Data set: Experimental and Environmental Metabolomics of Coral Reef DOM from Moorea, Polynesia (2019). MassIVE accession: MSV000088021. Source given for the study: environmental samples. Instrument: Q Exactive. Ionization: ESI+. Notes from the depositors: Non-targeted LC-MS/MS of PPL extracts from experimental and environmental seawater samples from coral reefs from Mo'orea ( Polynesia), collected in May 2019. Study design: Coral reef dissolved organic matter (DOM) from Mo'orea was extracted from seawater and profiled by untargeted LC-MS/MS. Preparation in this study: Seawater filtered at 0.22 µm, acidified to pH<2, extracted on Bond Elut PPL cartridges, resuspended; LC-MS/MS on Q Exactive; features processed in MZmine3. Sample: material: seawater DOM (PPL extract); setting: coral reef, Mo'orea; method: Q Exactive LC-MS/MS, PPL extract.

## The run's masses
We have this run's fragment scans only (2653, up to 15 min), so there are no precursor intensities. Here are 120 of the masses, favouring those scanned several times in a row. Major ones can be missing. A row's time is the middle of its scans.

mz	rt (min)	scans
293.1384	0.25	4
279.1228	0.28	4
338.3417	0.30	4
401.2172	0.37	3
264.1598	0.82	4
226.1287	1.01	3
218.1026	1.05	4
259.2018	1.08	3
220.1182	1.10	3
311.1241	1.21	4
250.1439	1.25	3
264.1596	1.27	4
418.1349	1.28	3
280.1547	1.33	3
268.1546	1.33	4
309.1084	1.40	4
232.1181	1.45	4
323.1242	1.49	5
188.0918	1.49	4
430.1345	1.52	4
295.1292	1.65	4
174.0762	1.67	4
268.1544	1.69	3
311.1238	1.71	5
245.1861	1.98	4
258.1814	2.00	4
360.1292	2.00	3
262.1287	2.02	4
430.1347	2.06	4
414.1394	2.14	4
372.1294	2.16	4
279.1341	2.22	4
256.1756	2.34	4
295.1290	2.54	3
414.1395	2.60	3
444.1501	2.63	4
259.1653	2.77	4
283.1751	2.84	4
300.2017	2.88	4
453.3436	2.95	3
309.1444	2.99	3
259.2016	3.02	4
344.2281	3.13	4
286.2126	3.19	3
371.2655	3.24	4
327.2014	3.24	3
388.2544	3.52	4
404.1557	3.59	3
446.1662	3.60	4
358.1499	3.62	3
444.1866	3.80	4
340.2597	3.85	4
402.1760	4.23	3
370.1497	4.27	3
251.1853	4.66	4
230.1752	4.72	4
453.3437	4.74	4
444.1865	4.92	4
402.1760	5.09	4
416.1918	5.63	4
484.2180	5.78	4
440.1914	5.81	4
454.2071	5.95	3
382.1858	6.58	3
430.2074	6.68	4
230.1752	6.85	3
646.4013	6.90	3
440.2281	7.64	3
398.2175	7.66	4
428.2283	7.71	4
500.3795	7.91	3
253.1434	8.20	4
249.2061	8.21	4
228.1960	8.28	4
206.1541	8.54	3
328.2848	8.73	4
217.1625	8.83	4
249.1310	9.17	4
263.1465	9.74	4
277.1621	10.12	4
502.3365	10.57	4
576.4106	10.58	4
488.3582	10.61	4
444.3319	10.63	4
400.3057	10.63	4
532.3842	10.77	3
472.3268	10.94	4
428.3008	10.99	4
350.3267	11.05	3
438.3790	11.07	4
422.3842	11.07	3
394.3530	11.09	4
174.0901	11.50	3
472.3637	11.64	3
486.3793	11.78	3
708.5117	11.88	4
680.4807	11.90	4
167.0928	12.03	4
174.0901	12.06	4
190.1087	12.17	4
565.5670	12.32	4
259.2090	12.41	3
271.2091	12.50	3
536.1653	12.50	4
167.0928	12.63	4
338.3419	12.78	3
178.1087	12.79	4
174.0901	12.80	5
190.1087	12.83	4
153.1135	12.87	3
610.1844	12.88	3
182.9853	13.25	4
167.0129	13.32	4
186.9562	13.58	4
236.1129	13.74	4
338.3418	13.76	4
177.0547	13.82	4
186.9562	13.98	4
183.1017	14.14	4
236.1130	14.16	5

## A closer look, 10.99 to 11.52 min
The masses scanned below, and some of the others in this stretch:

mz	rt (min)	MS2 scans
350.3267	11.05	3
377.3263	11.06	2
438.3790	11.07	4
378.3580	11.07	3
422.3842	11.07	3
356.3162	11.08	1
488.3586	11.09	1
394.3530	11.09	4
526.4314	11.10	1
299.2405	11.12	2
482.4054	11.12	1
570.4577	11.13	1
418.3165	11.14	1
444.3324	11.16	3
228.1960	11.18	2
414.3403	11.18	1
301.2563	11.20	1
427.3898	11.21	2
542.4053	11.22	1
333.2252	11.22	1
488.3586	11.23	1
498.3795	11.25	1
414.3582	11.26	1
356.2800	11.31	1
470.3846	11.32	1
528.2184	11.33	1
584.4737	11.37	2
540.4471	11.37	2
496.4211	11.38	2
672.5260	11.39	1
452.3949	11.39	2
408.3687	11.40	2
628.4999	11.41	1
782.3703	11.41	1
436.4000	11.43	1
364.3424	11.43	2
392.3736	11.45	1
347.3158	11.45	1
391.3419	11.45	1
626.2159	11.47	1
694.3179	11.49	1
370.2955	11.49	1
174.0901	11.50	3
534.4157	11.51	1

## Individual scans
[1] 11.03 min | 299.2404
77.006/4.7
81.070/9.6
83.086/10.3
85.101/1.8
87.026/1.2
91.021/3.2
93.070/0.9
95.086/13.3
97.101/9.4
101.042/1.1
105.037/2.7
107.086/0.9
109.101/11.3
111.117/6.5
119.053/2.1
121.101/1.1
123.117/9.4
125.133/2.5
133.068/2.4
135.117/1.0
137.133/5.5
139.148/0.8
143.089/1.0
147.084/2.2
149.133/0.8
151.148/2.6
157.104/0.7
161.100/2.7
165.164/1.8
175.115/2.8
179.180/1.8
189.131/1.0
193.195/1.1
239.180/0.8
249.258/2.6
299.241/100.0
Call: Likely formula C18H34OS ([M+H]+, ion C18H35OS+).
Annotated peaks:
m/z 77.006 C2H5OS+
m/z 81.070 C6H9+
m/z 83.086 C6H11+
m/z 85.101 C6H13+
m/z 87.026 C4H7S+
m/z 91.021 C3H7OS+
m/z 93.070 C7H9+
m/z 95.086 C7H11+
m/z 97.101 C7H13+
m/z 101.042 C5H9S+
m/z 105.037 C4H9OS+
m/z 107.086 C8H11+
m/z 109.101 C8H13+
m/z 111.117 C8H15+
m/z 119.053 C5H11OS+
m/z 121.101 C9H13+
m/z 123.117 C9H15+
m/z 125.133 C9H17+
m/z 133.068 C6H13OS+
m/z 135.117 C10H15+
m/z 137.133 C10H17+
m/z 139.148 C10H19+
m/z 143.089 C8H15S+
m/z 147.084 C7H15OS+
m/z 149.133 C11H17+
m/z 151.148 C11H19+
m/z 157.104 C9H17S+
m/z 161.100 C8H17OS+
m/z 165.164 C12H21+
m/z 175.115 C9H19OS+
m/z 179.180 C13H23+
m/z 189.131 C10H21OS+
m/z 193.195 C14H25+
m/z 249.258 C18H33+
m/z 299.241 precursor

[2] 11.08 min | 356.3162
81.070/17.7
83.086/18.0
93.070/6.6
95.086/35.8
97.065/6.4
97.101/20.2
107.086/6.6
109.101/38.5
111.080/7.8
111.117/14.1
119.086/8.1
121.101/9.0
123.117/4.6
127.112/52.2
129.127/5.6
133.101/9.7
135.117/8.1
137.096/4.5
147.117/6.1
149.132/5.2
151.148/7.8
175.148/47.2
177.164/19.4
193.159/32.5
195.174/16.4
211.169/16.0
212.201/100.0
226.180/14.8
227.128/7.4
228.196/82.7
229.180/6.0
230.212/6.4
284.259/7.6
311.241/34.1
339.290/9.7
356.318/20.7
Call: Composition C21H42NO3+; not identified further.
Annotated peaks:
m/z 81.070 C6H9+
m/z 83.086 C6H11+
m/z 93.070 C7H9+
m/z 95.086 C7H11+
m/z 97.065 C6H9O+
m/z 97.101 C7H13+
m/z 107.086 C8H11+
m/z 109.101 C8H13+
m/z 111.080 C7H11O+
m/z 111.117 C8H15+
m/z 119.086 C9H11+
m/z 121.101 C9H13+
m/z 123.117 C9H15+
m/z 127.112 C8H15O+
m/z 129.127 C8H17O+
m/z 133.101 C10H13+
m/z 135.117 C10H15+
m/z 137.096 C9H13O+
m/z 147.117 C11H15+
m/z 149.132 C11H17+
m/z 151.148 C11H19+
m/z 175.148 C13H19+
m/z 177.164 C13H21+
m/z 193.159 C13H21O+
m/z 195.174 C13H23O+
m/z 211.169 C13H23O2+
m/z 212.201 C13H26NO+
m/z 226.180 C13H24NO2+
m/z 228.196 C13H26NO2+
m/z 229.180 C13H25O3+
m/z 230.212 C13H28NO2+
m/z 284.259 C17H34NO2+
m/z 339.290 C21H39O3+
m/z 356.318 precursor

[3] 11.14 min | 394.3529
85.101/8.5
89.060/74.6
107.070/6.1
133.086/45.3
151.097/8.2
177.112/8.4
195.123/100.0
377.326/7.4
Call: Likely formula C21H44O5 ([M+NH4]+, ion C21H48NO5+). Likely class: Organooxygen compounds.
Chance of each structure for C21H44O5 [M+NH4]+:
2-[2-[2-(2-tridecoxyethoxy)ethoxy]ethoxy]ethanol, CCCCCCCCCCCCCOCCOCCOCCOCCO 13%
2-[2-[2-(2-tridecan-7-yloxyethoxy)ethoxy]ethoxy]ethanol, CCCCCCC(CCCCCC)OCCOCCOCCOCCO 6%
CCCCCCCCCCCC(C)OCCOCCOCCOCCO (in silico) 4%
none of these 77%
Annotated peaks:
m/z 85.101 C6H13+
m/z 107.070 C4H11O3+
m/z 151.097 C6H15O4+
m/z 195.123 C8H19O5+
m/z 377.326 C21H45O5+

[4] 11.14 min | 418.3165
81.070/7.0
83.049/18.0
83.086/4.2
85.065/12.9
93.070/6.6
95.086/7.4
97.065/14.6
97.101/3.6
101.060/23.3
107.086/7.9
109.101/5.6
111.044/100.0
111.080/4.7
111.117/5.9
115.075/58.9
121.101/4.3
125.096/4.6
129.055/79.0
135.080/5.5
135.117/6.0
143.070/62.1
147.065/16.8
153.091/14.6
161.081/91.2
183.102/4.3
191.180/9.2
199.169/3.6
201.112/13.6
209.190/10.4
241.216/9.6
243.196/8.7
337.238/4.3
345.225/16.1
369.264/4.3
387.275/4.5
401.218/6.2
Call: Likely formula C22H40O6 ([M+NH4]+, ion C22H44NO6+). Likely class: Fatty Acyls.
Annotated peaks:
m/z 81.070 C6H9+
m/z 83.049 C5H7O+
m/z 83.086 C6H11+
m/z 85.065 C5H9O+
m/z 93.070 C7H9+
m/z 95.086 C7H11+
m/z 97.065 C6H9O+
m/z 101.060 C5H9O2+
m/z 107.086 C8H11+
m/z 109.101 C8H13+
m/z 111.044 C6H7O2+
m/z 111.080 C7H11O+
m/z 111.117 C8H15+
m/z 115.075 C6H11O2+
m/z 121.101 C9H13+
m/z 125.096 C8H13O+
m/z 129.055 C6H9O3+
m/z 135.080 C9H11O+
m/z 135.117 C10H15+
m/z 143.070 C7H11O3+
m/z 147.065 C6H11O4+
m/z 153.091 C9H13O2+
m/z 161.081 C7H13O4+
m/z 183.102 C10H15O3+
m/z 191.180 C14H23+
m/z 201.112 C10H17O4+
m/z 209.190 C14H25O+
m/z 241.216 C15H29O2+
m/z 243.196 C14H27O3+
m/z 337.238 C20H33O4+
m/z 369.264 C21H37O5+
m/z 387.275 C21H39O6+

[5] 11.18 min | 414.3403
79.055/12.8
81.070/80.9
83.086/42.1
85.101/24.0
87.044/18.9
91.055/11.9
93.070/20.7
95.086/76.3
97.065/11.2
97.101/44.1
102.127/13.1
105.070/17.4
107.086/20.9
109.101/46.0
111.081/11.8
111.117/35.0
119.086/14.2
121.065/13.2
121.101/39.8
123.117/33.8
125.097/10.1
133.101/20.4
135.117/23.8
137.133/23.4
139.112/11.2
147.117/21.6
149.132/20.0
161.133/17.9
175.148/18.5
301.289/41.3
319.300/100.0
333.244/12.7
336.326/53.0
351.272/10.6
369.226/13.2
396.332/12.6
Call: Best ion formula, uncertain: C24H48NO2S+.
Annotated peaks:
m/z 79.055 C6H7+
m/z 81.070 C6H9+
m/z 83.086 C6H11+
m/z 85.101 C6H13+
m/z 87.044 C4H7O2+
m/z 91.055 C7H7+
m/z 93.070 C7H9+
m/z 95.086 C7H11+
m/z 97.065 C6H9O+
m/z 97.101 C7H13+
m/z 102.127 C6H16N+
m/z 105.070 C8H9+
m/z 107.086 C8H11+
m/z 109.101 C8H13+
m/z 111.081 C7H11O+
m/z 111.117 C8H15+
m/z 119.086 C9H11+
m/z 121.065 C8H9O+
m/z 121.101 C9H13+
m/z 123.117 C9H15+
m/z 125.097 C8H13O+
m/z 133.101 C10H13+
m/z 135.117 C10H15+
m/z 137.133 C10H17+
m/z 139.112 C9H15O+
m/z 147.117 C11H15+
m/z 149.132 C11H17+
m/z 161.133 C12H17+
m/z 175.148 C13H19+
m/z 301.289 C22H37+
m/z 319.300 C22H39O+
m/z 336.326 C22H42NO+
m/z 351.272 C22H39OS+

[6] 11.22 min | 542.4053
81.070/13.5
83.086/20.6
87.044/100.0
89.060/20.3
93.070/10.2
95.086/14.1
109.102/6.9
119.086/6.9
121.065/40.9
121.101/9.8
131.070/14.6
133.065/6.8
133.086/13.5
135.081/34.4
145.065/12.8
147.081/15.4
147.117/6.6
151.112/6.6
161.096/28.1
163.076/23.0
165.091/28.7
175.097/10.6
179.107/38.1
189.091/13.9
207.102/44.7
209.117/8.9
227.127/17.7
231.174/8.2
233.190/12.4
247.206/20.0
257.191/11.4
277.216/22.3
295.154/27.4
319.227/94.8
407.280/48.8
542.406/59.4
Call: Ranked ion formulas (unconfirmed): C30H56NO7+, score 0.73. If C30H56NO7+: assigned ions: 295.154 C16H23O5+, 277.216 C18H29O2+, 257.191 C18H25O+, 247.206 C17H27O+, 233.190 C16H25O+, 231.174 C16H23O+, 227.127 C12H19O4+, 209.117 C12H17O3+, 207.102 C12H15O3+, 189.091 C12H13O2+, 179.107 C11H15O2+, 175.097 C8H15O4+, 165.091 C10H13O2+, 163.076 C10H11O2+, 161.096 C11H13O+, 151.112 C10H15O+, 147.117 C11H15+, 147.081 C10H11O+, 145.065 C10H9O+, 135.081 C9H11O+, 133.065 C9H9O+, 131.070 C6H11O3+, 121.101 C9H13+, 121.065 C8H9O+, 119.086 C9H11+, 109.102 C8H13+, 95.086 C7H11+, 93.070 C7H9+, 87.044 C4H7O2+, 83.086 C6H11+, 81.070 C6H9+.

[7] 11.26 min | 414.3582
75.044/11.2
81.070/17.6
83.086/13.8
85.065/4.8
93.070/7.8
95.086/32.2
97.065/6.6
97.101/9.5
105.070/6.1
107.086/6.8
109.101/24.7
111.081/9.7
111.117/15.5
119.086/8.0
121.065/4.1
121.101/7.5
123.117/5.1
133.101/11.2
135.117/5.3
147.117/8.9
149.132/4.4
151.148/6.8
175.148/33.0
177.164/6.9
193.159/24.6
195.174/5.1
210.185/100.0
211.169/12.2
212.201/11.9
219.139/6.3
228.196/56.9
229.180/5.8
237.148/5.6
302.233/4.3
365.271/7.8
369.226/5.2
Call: Best ion formula, uncertain: C24H48NO4+.
Annotated peaks:
m/z 75.044 C3H7O2+
m/z 81.070 C6H9+
m/z 83.086 C6H11+
m/z 85.065 C5H9O+
m/z 93.070 C7H9+
m/z 95.086 C7H11+
m/z 97.065 C6H9O+
m/z 97.101 C7H13+
m/z 105.070 C8H9+
m/z 107.086 C8H11+
m/z 109.101 C8H13+
m/z 111.081 C7H11O+
m/z 111.117 C8H15+
m/z 119.086 C9H11+
m/z 121.065 C8H9O+
m/z 121.101 C9H13+
m/z 123.117 C9H15+
m/z 133.101 C10H13+
m/z 135.117 C10H15+
m/z 147.117 C11H15+
m/z 149.132 C11H17+
m/z 151.148 C11H19+
m/z 175.148 C13H19+
m/z 177.164 C13H21+
m/z 193.159 C13H21O+
m/z 195.174 C13H23O+
m/z 210.185 C13H24NO+
m/z 211.169 C13H23O2+
m/z 212.201 C13H26NO+
m/z 219.139 C14H19O2+
m/z 228.196 C13H26NO2+
m/z 229.180 C13H25O3+
m/z 302.233 C16H32NO4+

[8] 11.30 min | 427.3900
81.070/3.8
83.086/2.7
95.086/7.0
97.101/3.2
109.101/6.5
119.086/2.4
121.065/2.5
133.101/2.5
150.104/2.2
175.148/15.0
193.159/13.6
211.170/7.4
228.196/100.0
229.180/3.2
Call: Best ion formula, uncertain: C25H51N2O3+. Another ion of the same compound would help confirm this.
Annotated peaks:
m/z 95.086 C7H11+
m/z 109.101 C8H13+
m/z 175.148 C13H19+
m/z 193.159 C13H21O+
m/z 211.170 C13H23O2+
m/z 228.196 C13H26NO2+

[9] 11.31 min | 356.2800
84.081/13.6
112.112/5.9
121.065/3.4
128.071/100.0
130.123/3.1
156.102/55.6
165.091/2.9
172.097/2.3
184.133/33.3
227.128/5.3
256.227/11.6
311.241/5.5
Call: Composition C20H38NO4+; not identified further.
Annotated peaks:
m/z 84.081 C5H10N+
m/z 112.112 C7H14N+
m/z 128.071 C6H10NO2+
m/z 156.102 C8H14NO2+
m/z 184.133 C10H18NO2+
m/z 227.128 C12H19O4+
m/z 256.227 C15H30NO2+

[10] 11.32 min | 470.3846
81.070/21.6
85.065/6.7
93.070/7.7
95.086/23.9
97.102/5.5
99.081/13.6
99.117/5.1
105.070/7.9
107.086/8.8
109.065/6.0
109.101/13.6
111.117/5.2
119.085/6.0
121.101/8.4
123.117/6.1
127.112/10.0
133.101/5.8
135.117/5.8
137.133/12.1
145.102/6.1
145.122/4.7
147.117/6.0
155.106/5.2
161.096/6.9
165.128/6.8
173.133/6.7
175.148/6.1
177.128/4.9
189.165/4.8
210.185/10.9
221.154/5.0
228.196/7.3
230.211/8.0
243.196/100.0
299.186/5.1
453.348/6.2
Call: Best ion formula, uncertain: C27H52NO5+.
Annotated peaks:
m/z 81.070 C6H9+
m/z 85.065 C5H9O+
m/z 93.070 C7H9+
m/z 95.086 C7H11+
m/z 97.102 C7H13+
m/z 99.081 C6H11O+
m/z 99.117 C7H15+
m/z 105.070 C8H9+
m/z 107.086 C8H11+
m/z 109.065 C7H9O+
m/z 109.101 C8H13+
m/z 111.117 C8H15+
m/z 119.085 C9H11+
m/z 121.101 C9H13+
m/z 123.117 C9H15+
m/z 127.112 C8H15O+
m/z 133.101 C10H13+
m/z 135.117 C10H15+
m/z 137.133 C10H17+
m/z 145.102 C11H13+
m/z 145.122 C8H17O2+
m/z 147.117 C11H15+
m/z 155.106 C9H15O2+
m/z 161.096 C11H13O+
m/z 165.128 C11H17O+
m/z 173.133 C13H17+
m/z 175.148 C13H19+
m/z 177.128 C12H17O+
m/z 210.185 C13H24NO+
m/z 221.154 C14H21O2+
m/z 228.196 C13H26NO2+
m/z 230.211 C13H28NO2+
m/z 243.196 C14H27O3+
m/z 299.186 C16H27O5+

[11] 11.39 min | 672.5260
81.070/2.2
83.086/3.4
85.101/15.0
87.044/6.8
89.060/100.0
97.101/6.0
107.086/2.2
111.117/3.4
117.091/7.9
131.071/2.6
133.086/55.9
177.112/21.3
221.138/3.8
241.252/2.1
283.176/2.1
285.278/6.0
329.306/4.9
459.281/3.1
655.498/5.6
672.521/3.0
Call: Likely formula C34H70O11 ([M+NH4]+, ion C34H74NO11+). Likely class: Organooxygen compounds.
Chance of each structure for C34H70O11 [M+NH4]+:
CCCCCCCCCCCCCCOCCOCCOCCOCCOCCOCCOCCOCCOCCOCCO 28%
CCCCCCCCCCCCC(C)OCCOCCOCCOCCOCCOCCOCCOCCOCCOCCO (in silico) 5%
none of these 67%
Annotated peaks:
m/z 85.101 C6H13+
m/z 87.044 C4H7O2+
m/z 89.060 C4H9O2+
m/z 97.101 C7H13+
m/z 117.091 C6H13O2+
m/z 133.086 C6H13O3+
m/z 177.112 C8H17O4+
m/z 285.278 C18H37O2+
m/z 329.306 C20H41O3+
m/z 655.498 C34H71O11+
m/z 672.521 precursor

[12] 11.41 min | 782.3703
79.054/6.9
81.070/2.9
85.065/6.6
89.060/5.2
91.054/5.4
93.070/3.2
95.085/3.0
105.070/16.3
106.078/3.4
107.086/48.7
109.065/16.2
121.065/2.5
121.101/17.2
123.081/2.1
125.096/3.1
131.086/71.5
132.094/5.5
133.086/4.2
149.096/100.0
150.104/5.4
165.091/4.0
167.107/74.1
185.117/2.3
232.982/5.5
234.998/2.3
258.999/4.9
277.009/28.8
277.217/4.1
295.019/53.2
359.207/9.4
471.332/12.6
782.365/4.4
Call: Low-mass fragments fit 167.107 C10H15O2+, 149.096 C10H13O+, 131.086 C10H11+, 121.101 C9H13+, 109.065 C7H9O+, 107.086 C8H11+, 105.070 C8H9+, 91.054 C7H7+, 89.060 C4H9O2+, 85.065 C5H9O+, 79.054 C6H7+.

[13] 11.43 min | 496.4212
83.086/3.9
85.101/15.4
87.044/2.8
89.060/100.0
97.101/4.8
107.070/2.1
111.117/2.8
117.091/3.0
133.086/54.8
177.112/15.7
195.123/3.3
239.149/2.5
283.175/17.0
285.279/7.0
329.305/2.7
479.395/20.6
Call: Likely formula C26H54O7 ([M+NH4]+, ion C26H58NO7+). Likely class: Organooxygen compounds.
Chance of each structure for C26H54O7 [M+NH4]+:
3,6,9,12,15,18-Hexaoxadotriacontan-1-ol, CCCCCCCCCCCCCCOCCOCCOCCOCCOCCOCCO 57%
none of these 43%
Annotated peaks:
m/z 85.101 C6H13+
m/z 97.101 C7H13+
m/z 283.175 C12H27O7+
m/z 479.395 C26H55O7+

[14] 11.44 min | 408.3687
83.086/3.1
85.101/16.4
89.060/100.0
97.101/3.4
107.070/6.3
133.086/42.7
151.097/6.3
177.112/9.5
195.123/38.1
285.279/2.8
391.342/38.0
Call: Tentatively 2-[2-[2-(2-tetradecoxyethoxy)ethoxy]ethoxy]ethanol, CCCCCCCCCCCCCCOCCOCCOCCOCCO or a related isomer (C22H46O5, [M+NH4]+). Likely class: Organooxygen compounds.
Annotated peaks:
m/z 85.101 C6H13+
m/z 107.070 C4H11O3+
m/z 151.097 C6H15O4+
m/z 195.123 C8H19O5+
m/z 391.342 C22H47O5+

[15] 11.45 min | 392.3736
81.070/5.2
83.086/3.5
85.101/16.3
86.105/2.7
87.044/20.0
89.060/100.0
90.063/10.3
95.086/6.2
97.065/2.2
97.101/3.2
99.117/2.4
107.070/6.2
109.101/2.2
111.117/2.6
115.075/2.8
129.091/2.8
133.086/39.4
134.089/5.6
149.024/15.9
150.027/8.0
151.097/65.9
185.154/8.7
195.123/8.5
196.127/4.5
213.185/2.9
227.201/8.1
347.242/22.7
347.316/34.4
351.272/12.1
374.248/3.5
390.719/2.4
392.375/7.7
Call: Likely formula C22H46O4 ([M+NH4]+, ion C22H50NO4+).
Chance of each structure for C22H46O4 [M+NH4]+:
2-[2-(2-hexadecoxyethoxy)ethoxy]ethanol, CCCCCCCCCCCCCCCCOCCOCCOCCO 50%
none of these 50%
Annotated peaks:
m/z 81.070 C6H9+
m/z 85.101 C6H13+
m/z 87.044 C4H7O2+
m/z 95.086 C7H11+
m/z 107.070 C4H11O3+
m/z 151.097 C6H15O4+
m/z 185.154 C11H21O2+
m/z 347.316 C20H43O4+
m/z 392.375 precursor

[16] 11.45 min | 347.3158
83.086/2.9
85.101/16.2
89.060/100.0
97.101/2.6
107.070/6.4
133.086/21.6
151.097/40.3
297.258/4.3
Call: Composition C20H43O4+; not identified further. Likely class: Organooxygen compounds.
Annotated peaks:
m/z 85.101 C6H13+
m/z 107.070 C4H11O3+
m/z 151.097 C6H15O4+

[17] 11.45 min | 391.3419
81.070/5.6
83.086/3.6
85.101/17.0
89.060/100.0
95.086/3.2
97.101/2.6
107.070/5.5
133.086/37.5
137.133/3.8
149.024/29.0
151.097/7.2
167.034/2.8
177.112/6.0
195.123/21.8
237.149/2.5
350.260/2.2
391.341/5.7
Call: Appears at about the same time as scan 14, and together they fit one molecule, C22H46O5, as [M+NH4]+ there and [M+H]+ here. The ion is then C22H47O5+.
Annotated peaks:
m/z 81.070 C6H9+
m/z 85.101 C6H13+
m/z 107.070 C4H11O3+
m/z 151.097 C6H15O4+
m/z 195.123 C8H19O5+
m/z 391.341 precursor

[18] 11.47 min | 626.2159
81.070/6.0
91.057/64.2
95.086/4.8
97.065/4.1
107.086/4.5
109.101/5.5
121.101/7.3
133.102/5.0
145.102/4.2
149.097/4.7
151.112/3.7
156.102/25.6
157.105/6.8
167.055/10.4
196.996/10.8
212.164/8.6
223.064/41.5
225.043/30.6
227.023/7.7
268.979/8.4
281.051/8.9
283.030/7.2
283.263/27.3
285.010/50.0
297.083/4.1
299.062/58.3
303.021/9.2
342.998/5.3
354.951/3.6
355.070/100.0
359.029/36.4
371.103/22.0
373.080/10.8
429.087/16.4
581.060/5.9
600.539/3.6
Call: Reads as siloxane background ion.

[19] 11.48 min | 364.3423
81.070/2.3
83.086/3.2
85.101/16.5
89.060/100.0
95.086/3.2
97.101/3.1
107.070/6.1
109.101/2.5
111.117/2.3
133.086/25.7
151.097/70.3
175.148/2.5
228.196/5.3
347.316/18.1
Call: Tentatively 2-[2-(2-tetradecoxyethoxy)ethoxy]ethanol, CCCCCCCCCCCCCCOCCOCCOCCO or a related isomer (C20H42O4, [M+NH4]+). Likely class: Organooxygen compounds.
Annotated peaks:
m/z 85.101 C6H13+
m/z 107.070 C4H11O3+
m/z 151.097 C6H15O4+
m/z 347.316 C20H43O4+

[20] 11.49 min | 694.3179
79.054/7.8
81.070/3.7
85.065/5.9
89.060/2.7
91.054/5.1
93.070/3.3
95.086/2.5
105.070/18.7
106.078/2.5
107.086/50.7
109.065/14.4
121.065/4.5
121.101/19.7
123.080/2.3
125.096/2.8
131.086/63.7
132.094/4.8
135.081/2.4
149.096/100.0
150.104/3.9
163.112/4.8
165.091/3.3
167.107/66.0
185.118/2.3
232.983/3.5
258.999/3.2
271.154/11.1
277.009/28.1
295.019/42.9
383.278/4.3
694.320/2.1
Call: Low-mass fragments fit 167.107 C10H15O2+, 149.096 C10H13O+, 131.086 C10H11+, 121.101 C9H13+, 109.065 C7H9O+, 107.086 C8H11+, 105.070 C8H9+, 91.054 C7H7+, 85.065 C5H9O+, 79.054 C6H7+.

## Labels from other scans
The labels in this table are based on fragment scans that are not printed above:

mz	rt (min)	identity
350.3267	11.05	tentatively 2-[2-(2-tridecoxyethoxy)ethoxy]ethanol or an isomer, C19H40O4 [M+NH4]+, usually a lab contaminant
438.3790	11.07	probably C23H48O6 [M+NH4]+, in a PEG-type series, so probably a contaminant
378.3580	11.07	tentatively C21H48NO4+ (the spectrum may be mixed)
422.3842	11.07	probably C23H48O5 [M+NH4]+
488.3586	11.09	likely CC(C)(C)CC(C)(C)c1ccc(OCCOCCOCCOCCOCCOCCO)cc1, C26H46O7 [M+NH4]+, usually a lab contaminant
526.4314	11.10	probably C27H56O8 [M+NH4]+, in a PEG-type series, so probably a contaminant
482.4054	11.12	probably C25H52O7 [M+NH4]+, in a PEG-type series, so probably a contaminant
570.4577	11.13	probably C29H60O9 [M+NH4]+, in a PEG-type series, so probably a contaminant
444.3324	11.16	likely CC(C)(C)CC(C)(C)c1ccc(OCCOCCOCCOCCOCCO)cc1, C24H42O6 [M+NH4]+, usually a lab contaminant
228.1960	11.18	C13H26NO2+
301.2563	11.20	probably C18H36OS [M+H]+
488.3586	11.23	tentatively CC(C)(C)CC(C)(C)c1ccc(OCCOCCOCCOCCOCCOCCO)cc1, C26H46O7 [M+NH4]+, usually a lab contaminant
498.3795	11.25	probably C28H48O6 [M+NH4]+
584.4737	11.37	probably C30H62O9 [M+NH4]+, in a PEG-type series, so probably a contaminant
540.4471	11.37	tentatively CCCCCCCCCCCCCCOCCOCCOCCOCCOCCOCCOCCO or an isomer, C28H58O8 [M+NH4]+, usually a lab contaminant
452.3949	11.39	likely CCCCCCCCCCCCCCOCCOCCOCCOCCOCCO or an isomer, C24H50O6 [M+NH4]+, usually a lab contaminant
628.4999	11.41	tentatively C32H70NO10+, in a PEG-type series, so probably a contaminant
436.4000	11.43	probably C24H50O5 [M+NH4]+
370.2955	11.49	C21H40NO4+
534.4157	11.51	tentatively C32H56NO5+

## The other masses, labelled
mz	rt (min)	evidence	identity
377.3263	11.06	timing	probably [M+H]+ of the molecule that gives 394.3530 (C21H44O5), in a PEG-type series, so probably a contaminant
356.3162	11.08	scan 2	C21H42NO3+
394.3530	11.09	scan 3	probably C21H44O5 [M+NH4]+, in a PEG-type series, so probably a contaminant
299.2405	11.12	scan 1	probably C18H34OS [M+H]+
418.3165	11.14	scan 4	probably C22H40O6 [M+NH4]+
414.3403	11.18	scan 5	tentatively C24H48NO2S+
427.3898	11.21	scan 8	tentatively C25H51N2O3+
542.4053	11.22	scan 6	no label
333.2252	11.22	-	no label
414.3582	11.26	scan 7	tentatively C24H48NO4+
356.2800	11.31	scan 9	C20H38NO4+, in a PEG-type series, so probably a contaminant
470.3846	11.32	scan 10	tentatively C27H52NO5+
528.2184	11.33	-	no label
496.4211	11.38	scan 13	probably C26H54O7 [M+NH4]+, in a PEG-type series, so probably a contaminant
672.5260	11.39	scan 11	probably C34H70O11 [M+NH4]+, in a PEG-type series, so probably a contaminant
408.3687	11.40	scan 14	tentatively 2-[2-[2-(2-tetradecoxyethoxy)ethoxy]ethoxy]ethanol or an isomer, C22H46O5 [M+NH4]+, usually a lab contaminant
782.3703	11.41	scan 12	no label
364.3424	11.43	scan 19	tentatively 2-[2-(2-tetradecoxyethoxy)ethoxy]ethanol or an isomer, C20H42O4 [M+NH4]+, usually a lab contaminant
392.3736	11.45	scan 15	probably C22H46O4 [M+NH4]+
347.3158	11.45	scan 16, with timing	probably [M+H]+ of the molecule that gives 364.3424 (tentatively 2-[2-(2-tetradecoxyethoxy)ethoxy]ethanol or an isomer), usually a lab contaminant
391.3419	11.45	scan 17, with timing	probably [M+H]+ of the molecule that gives 408.3687 (C22H46O5), usually a lab contaminant
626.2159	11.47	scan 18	probably a siloxane background ion
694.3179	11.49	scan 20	no label
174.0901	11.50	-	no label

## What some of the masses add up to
- At 11.09 min, 2 masses probably come from one molecule, C21H44O5, in a PEG-type series, so probably a contaminant: 394.3530 [M+NH4]+ and 377.3263 [M+H]+.
- At 11.40 min, 2 masses probably come from one molecule, tentatively 2-[2-[2-(2-tetradecoxyethoxy)ethoxy]ethoxy]ethanol or an isomer (C22H46O5), usually a lab contaminant: 408.3687 [M+NH4]+ and 391.3419 [M+H]+.
- At 11.43 min, 2 masses probably come from one molecule, tentatively 2-[2-(2-tetradecoxyethoxy)ethoxy]ethanol or an isomer (C20H42O4), usually a lab contaminant: 364.3424 [M+NH4]+ and 347.3158 [M+H]+.